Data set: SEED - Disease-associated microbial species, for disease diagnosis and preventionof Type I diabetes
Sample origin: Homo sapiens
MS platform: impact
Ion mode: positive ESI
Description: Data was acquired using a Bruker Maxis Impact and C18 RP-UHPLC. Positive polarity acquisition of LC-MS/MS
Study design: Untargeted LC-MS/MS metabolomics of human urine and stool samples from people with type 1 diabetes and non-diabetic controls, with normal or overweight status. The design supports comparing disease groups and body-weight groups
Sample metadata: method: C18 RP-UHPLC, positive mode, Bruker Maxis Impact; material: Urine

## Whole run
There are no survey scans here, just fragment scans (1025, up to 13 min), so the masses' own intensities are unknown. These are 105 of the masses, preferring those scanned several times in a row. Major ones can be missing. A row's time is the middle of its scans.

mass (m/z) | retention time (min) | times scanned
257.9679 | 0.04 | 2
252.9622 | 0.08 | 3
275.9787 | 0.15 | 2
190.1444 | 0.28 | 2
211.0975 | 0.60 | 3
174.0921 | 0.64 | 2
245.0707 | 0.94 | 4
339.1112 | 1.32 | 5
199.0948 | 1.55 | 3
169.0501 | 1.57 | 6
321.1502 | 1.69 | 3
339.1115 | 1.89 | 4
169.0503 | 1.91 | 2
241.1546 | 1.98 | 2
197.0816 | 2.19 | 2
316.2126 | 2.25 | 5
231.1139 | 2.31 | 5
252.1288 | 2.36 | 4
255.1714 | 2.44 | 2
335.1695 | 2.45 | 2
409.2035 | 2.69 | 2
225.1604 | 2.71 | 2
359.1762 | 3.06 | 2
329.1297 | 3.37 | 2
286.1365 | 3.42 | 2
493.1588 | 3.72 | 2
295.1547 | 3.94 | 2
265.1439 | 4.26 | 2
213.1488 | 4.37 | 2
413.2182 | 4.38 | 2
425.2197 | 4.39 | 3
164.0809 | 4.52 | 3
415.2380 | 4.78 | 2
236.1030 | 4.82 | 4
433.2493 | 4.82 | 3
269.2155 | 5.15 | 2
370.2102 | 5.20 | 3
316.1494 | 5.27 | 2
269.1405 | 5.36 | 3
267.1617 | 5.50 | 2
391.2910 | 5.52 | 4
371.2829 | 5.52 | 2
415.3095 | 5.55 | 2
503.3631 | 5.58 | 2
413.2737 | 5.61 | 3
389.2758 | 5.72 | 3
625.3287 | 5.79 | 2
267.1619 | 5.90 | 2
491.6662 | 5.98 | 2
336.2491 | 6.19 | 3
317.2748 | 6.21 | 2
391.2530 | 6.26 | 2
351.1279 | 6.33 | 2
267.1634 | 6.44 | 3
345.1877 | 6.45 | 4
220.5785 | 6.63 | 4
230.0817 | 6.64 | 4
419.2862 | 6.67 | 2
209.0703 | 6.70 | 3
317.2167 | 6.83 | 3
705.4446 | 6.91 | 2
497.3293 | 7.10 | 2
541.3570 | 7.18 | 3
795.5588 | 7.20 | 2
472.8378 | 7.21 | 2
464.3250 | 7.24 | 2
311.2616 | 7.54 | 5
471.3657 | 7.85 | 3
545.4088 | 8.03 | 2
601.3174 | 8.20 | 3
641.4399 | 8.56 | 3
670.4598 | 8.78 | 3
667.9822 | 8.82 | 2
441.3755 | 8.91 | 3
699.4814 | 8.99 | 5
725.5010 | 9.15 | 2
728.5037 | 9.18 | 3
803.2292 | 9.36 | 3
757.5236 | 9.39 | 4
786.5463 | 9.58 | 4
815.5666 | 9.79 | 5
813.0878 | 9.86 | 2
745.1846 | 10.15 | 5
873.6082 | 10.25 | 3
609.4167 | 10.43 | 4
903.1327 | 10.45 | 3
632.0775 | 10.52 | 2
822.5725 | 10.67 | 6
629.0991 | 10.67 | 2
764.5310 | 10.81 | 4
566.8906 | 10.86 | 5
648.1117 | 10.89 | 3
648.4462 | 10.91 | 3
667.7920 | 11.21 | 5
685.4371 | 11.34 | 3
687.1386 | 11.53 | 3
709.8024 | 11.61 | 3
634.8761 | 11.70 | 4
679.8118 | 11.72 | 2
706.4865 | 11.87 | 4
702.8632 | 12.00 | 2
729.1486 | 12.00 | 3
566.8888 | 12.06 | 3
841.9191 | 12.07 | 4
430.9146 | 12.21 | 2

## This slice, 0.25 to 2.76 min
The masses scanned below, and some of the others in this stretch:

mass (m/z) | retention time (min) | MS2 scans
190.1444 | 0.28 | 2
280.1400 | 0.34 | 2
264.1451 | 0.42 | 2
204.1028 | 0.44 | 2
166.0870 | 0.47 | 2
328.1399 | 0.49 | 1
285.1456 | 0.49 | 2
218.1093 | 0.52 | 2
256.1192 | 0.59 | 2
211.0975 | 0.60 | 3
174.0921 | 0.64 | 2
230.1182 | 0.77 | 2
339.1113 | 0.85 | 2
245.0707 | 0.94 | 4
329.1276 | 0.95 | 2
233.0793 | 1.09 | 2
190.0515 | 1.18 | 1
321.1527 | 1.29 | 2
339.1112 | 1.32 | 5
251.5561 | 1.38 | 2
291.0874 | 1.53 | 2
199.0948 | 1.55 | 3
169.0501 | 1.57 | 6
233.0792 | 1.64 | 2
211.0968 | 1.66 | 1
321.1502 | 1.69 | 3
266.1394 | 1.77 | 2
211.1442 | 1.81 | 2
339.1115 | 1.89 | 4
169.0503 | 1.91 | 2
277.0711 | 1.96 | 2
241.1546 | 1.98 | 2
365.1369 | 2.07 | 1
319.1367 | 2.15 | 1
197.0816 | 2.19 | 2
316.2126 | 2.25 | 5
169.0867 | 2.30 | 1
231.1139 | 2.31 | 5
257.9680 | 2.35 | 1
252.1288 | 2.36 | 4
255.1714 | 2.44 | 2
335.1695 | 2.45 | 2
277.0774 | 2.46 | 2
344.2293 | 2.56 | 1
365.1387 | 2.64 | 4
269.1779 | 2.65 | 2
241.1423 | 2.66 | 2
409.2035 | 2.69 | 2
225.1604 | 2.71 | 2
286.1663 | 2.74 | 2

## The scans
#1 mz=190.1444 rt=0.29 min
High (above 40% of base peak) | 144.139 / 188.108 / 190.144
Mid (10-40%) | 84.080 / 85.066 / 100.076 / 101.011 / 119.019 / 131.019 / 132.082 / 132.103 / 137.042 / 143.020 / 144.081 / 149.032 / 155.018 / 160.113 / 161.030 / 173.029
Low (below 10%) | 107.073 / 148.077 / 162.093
C9H20NO3+; most likely C9H19NO3 as [M+H]+. No structure assigned.

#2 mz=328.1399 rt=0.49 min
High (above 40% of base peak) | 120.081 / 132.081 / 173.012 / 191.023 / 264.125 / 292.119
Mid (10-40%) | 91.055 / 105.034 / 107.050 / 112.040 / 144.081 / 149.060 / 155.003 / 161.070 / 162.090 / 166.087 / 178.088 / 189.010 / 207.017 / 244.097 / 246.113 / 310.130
C15H22NO7+; most likely C15H21NO7 as [M+H]+. No structure assigned. Estimated probability 0.84.
Peak formulas, by exact mass: 91.055: C7H7+ | 105.034: C7H5O+ | 107.050: C7H7O+ | 112.040: C5H6NO2+ | 120.081: C8H10N+ | 132.081: C9H10N+ | 144.081: C10H10N+ | 149.060: C9H9O2+ | 162.090: C10H12NO+ | 166.087: C9H12NO2+ | 178.088: C10H12NO2+ | 244.097: C14H14NO3+ | 246.113: C14H16NO3+ | 264.125: C14H18NO4+ (loss of CH2O2 + H2O) | 292.119: C15H18NO5+ (loss of 2 H2O) | 310.130: C15H20NO6+ (loss of H2O)

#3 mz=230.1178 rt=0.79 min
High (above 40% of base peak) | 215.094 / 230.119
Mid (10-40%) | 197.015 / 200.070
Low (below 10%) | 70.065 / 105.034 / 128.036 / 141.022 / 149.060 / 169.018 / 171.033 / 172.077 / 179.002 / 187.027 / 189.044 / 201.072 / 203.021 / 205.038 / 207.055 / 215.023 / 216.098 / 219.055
Tentative composition C14H16NO2+. Estimated probability 0.83.
Peak formulas, by exact mass: 70.065: C4H8N+ | 105.034: C7H5O+ | 149.060: C9H9O2+ (loss of C5H7N) | 172.077: C11H10NO+ (loss of C3H6O) | 200.070: C12H10NO2+ (loss of C2H6) | 230.119: C14H16NO2+ precursor

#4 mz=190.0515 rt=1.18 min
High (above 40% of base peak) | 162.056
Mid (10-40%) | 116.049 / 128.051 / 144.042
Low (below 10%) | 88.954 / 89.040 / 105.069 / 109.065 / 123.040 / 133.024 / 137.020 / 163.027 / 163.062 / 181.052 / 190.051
[M+H]+ of C10H7NO3, probably Kynurenic acid, O=C(O)c1cc(=O)c2ccccc2[nH]1. Estimated probability 0.76. Likely class: Quinolines and derivatives.
Peak formulas, by exact mass: 89.040: C7H5+ | 116.049: C8H6N+ (loss of C2H2O3) | 128.051: C9H6N+ (loss of CH2O3) | 162.056: C9H8NO2+ (loss of CO) | 190.051: C10H8NO3+ precursor
Candidates for C10H7NO3 [M+H]+, with the chance of each: Kynurenic acid, O=C(O)c1cc(=O)c2ccccc2[nH]1: 0.76 | 8-hydroxy-2-quinolinecarboxylic acid, O=C(O)c1ccc2cccc(O)c2n1: 0.05 | not listed: 0.19

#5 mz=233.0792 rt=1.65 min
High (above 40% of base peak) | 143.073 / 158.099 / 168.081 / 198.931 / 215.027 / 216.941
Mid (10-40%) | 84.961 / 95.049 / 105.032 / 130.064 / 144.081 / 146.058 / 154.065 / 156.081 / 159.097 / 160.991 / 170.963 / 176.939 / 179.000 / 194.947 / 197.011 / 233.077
Ion formula C11H14NaO4+; adduct and structure open. This ion alone may not settle the call. Much of the strong signal is not assigned to this ion.

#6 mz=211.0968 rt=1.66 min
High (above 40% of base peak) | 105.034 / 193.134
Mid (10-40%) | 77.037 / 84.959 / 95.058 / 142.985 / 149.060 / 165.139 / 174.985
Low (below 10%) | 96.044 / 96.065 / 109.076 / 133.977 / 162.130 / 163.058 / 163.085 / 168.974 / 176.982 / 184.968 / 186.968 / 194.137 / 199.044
C11H15O4+; most likely C11H14O4 as [M+H]+. No structure assigned.

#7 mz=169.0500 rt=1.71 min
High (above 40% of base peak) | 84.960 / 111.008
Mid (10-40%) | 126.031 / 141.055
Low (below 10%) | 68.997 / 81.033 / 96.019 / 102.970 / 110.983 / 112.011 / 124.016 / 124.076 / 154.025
Tentatively 2,6-Dimethoxyquinone, COC1=CC(=O)C=C(OC)C1=O (C8H8O4, [M+H]+). Estimated probability 0.59. Likely class: Organooxygen compounds.
Peak formulas, by exact mass: 68.997: C3HO2+ | 111.008: C5H3O3+ (loss of C3H6O) | 141.055: C7H9O3+ (loss of CO)
Candidates for C8H8O4 [M+H]+, with the chance of each: 2,6-Dimethoxyquinone, COC1=CC(=O)C=C(OC)C1=O: 0.59 | 2,5-Dimethoxy-1,4-benzoquinone, COC1=CC(=O)C(OC)=CC1=O: 0.14 | 4,5-dimethoxycyclohexa-3,5-diene-1,2-dione, COC1=CC(=O)C(=O)C=C1OC: 0.05 | 3,5-dimethoxycyclohexa-3,5-diene-1,2-dione, COC1=CC(=O)C(=O)C(OC)=C1: 0.04 | not listed: 0.18

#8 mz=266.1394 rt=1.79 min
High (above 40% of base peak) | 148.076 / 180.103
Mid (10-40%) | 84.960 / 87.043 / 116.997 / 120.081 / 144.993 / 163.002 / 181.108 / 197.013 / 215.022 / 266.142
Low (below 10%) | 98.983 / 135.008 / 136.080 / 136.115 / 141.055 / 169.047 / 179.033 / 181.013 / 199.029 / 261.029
Precursor loses C6H10O4 to 120.081. Low-mass fragments fit 87.043 C4H7O2+. Formula candidates: C14H20NO4+ 0.21. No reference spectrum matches.

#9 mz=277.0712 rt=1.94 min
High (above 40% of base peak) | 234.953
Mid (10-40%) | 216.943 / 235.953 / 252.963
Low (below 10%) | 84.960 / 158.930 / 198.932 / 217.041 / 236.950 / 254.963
Likely inorganic or metal-containing ion. Estimated probability 0.80.

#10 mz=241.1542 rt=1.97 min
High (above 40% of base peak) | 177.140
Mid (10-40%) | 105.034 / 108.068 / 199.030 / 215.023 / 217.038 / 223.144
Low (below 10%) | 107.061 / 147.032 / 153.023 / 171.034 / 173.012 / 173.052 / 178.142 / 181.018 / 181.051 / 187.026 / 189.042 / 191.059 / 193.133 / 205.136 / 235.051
Precursor loses H2O to 223.144, CH2O2 + H2O to 177.140. Formula candidates: C12H21N2O3+ 0.53. The first would be C12H20N2O3 as [M+H]+. Assuming C12H21N2O3+: fragment formulas: 223.144 C12H19N2O2+, 193.133 C11H17N2O+, 177.140 C11H17N2+, 107.061 C6H7N2+, 105.034 C7H5O+. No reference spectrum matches.

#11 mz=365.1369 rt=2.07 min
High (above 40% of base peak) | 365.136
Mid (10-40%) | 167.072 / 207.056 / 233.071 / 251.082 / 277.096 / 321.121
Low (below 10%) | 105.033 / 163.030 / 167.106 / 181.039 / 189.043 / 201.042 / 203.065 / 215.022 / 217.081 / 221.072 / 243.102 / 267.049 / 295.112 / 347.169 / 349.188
Ion formula C20H22NaO5+; adduct and structure open. This ion alone may not settle the call.

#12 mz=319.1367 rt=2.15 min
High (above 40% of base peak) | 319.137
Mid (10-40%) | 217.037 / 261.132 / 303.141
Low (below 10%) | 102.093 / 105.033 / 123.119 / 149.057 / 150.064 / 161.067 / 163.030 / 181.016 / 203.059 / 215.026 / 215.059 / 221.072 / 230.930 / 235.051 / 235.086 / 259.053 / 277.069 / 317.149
Tentative composition C12H24NaO8+. A better scan would help confirm this.

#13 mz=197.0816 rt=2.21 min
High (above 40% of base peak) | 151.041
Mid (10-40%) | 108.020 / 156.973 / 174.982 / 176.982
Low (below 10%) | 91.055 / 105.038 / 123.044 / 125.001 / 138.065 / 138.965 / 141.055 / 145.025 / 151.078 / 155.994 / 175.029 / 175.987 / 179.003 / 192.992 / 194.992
Tentative composition C10H13O4+. Estimated probability 0.64.
Peak formulas, by exact mass: 91.055: C7H7+ | 141.055: C7H9O3+ (loss of C3H4O) | 151.041: C8H7O3+ (loss of C2H6O)
Candidates for C10H12O4 [M+H]+, with the chance of each: Ethyl vanillate, CCOC(=O)c1ccc(O)c(OC)c1: 0.29 | not listed: 0.71

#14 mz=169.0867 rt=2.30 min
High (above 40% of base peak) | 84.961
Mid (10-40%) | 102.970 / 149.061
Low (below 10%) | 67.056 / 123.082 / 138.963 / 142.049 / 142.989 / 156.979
Tentative composition C9H13O3+. This ion alone may not settle the call. Much of the strong signal is not assigned to this ion.

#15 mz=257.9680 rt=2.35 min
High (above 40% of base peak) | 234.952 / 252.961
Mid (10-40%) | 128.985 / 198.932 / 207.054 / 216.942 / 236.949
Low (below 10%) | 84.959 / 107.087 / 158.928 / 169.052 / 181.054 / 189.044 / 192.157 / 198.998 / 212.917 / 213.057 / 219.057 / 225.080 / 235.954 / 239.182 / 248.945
Likely inorganic or metal-containing ion. Estimated probability 0.80.

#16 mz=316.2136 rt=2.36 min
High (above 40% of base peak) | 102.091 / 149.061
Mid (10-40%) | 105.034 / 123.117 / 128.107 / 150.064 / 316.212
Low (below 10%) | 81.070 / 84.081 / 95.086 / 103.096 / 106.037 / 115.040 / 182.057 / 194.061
Tentatively the lipid CAR 9:1;O (C16H29NO5, [M+H]+). A better scan would help confirm this. Estimated probability 0.60.
Peak formulas, by exact mass: 81.070: C6H9+ | 84.081: C5H10N+ | 95.086: C7H11+ | 102.091: C5H12NO+ | 105.034: C7H5O+ | 115.040: C5H7O3+ | 123.117: C9H15+ | 128.107: C7H14NO+ | 149.061: C9H9O2+ | 316.212: C16H30NO5+ precursor

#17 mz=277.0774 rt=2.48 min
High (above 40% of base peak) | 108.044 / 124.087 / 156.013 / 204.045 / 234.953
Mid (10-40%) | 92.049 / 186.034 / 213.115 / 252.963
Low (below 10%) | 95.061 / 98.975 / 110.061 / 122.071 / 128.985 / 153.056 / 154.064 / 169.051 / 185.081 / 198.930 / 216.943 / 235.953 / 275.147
Tentative composition C12H13N4O2S+. Estimated probability 0.53.
Peak formulas, by exact mass: 92.049: C6H6N+ | 95.061: C5H7N2+ | 108.044: C6H6NO+ | 110.061: C6H8NO+ | 122.071: C6H8N3+ | 124.087: C6H10N3+ | 154.064: C11H8N+ | 156.013: C6H6NO2S+ | 169.051: C9H5N4+ | 185.081: C10H9N4+ (loss of C2H4O2S) | 186.034: C6H8N3O2S+ (loss of C6H5N) | 213.115: C12H13N4+ (loss of O2S)

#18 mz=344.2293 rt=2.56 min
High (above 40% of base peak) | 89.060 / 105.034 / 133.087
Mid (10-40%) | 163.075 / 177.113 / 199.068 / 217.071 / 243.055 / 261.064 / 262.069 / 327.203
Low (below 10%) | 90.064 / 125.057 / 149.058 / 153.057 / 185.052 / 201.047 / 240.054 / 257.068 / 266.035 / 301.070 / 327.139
[M+NH4]+ of C14H30O8, probably heptaethylene glycol, OCCOCCOCCOCCOCCOCCOCCO. Estimated probability 0.73.
Peak formulas, by exact mass: 89.060: C4H9O2+ | 105.034: C7H5O+ | 133.087: C6H13O3+ | 163.075: C10H11O2+ | 177.113: C8H17O4+ | 327.203: C14H31O8+ (loss of NH3)
Candidates for C14H30O8 [M+NH4]+, with the chance of each: heptaethylene glycol, OCCOCCOCCOCCOCCOCCOCCO: 0.73 | not listed: 0.27

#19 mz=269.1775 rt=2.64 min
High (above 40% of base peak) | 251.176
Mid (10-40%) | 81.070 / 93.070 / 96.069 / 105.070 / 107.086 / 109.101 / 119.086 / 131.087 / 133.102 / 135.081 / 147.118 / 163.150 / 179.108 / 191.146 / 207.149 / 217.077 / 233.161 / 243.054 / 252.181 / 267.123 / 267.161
Low-mass fragments fit 163.150 C12H19+. No formula scored well. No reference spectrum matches.

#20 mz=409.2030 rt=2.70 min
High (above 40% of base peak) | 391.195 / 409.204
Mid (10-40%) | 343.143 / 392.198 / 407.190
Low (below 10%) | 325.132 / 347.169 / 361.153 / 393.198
Precursor loses H2O to 391.195. No formula scored well. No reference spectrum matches.

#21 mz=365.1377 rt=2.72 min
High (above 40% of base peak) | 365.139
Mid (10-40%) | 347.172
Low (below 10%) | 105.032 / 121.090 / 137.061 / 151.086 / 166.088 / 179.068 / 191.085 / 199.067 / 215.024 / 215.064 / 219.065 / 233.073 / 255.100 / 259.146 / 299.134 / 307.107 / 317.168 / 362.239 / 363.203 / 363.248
Tentative composition C20H22NaO5+. This ion alone may not settle the call.

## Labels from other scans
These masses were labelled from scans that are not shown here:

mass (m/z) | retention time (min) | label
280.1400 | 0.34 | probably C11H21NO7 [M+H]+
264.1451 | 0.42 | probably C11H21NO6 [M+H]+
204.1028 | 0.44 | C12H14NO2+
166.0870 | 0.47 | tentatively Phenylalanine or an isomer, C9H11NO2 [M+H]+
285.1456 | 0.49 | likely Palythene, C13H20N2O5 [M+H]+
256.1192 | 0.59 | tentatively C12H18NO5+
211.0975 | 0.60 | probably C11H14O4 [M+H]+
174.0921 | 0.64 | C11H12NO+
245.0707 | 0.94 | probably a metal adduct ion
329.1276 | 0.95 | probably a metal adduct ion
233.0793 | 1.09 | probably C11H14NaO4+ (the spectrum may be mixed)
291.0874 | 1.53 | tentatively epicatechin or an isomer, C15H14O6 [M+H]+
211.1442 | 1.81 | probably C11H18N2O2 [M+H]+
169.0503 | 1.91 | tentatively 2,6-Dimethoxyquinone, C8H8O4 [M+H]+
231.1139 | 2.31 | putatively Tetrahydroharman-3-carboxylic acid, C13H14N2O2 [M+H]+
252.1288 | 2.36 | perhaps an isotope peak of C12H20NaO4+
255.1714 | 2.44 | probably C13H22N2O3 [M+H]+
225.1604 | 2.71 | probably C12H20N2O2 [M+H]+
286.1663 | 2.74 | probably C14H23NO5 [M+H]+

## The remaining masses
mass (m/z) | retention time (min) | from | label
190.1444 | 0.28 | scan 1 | probably C9H19NO3 [M+H]+
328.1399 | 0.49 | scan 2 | probably C15H21NO7 [M+H]+
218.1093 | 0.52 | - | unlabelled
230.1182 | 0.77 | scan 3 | tentatively C14H16NO2+
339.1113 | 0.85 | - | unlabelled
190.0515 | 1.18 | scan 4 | likely Kynurenic acid, C10H7NO3 [M+H]+
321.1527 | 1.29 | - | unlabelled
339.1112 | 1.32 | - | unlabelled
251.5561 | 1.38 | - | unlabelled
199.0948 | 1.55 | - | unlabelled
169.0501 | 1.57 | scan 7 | tentatively 2,6-Dimethoxyquinone, C8H8O4 [M+H]+
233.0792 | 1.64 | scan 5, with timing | probably [M+Na]+ of the molecule that gives 211.0968 (C11H14O4)
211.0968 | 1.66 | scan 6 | probably C11H14O4 [M+H]+
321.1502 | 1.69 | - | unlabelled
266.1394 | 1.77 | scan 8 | unlabelled
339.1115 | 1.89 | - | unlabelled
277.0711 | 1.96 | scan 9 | probably an inorganic or metal-containing ion
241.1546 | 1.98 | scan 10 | unlabelled
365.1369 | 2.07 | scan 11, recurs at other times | probably C20H22NaO5+ (perhaps background, or a peak's tail)
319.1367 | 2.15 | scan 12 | tentatively C12H24NaO8+
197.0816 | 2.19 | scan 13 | tentatively C10H13O4+
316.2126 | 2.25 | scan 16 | tentatively CAR 9:1;O, C16H29NO5 [M+H]+
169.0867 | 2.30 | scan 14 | tentatively C9H13O3+ (the spectrum may be mixed)
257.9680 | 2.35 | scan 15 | probably an inorganic or metal-containing ion
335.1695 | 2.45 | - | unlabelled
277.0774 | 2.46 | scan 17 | tentatively C12H13N4O2S+
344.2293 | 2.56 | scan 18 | likely heptaethylene glycol, C14H30O8 [M+NH4]+, usually a lab contaminant
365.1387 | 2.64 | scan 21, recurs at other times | tentatively C20H22NaO5+ (perhaps background, or a peak's tail)
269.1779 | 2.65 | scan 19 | unlabelled
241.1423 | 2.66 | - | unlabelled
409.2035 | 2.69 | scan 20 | unlabelled

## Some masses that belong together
- At 1.66 min, 2 masses probably come from one molecule, C11H14O4: 211.0968 [M+H]+ and 233.0792 [M+Na]+.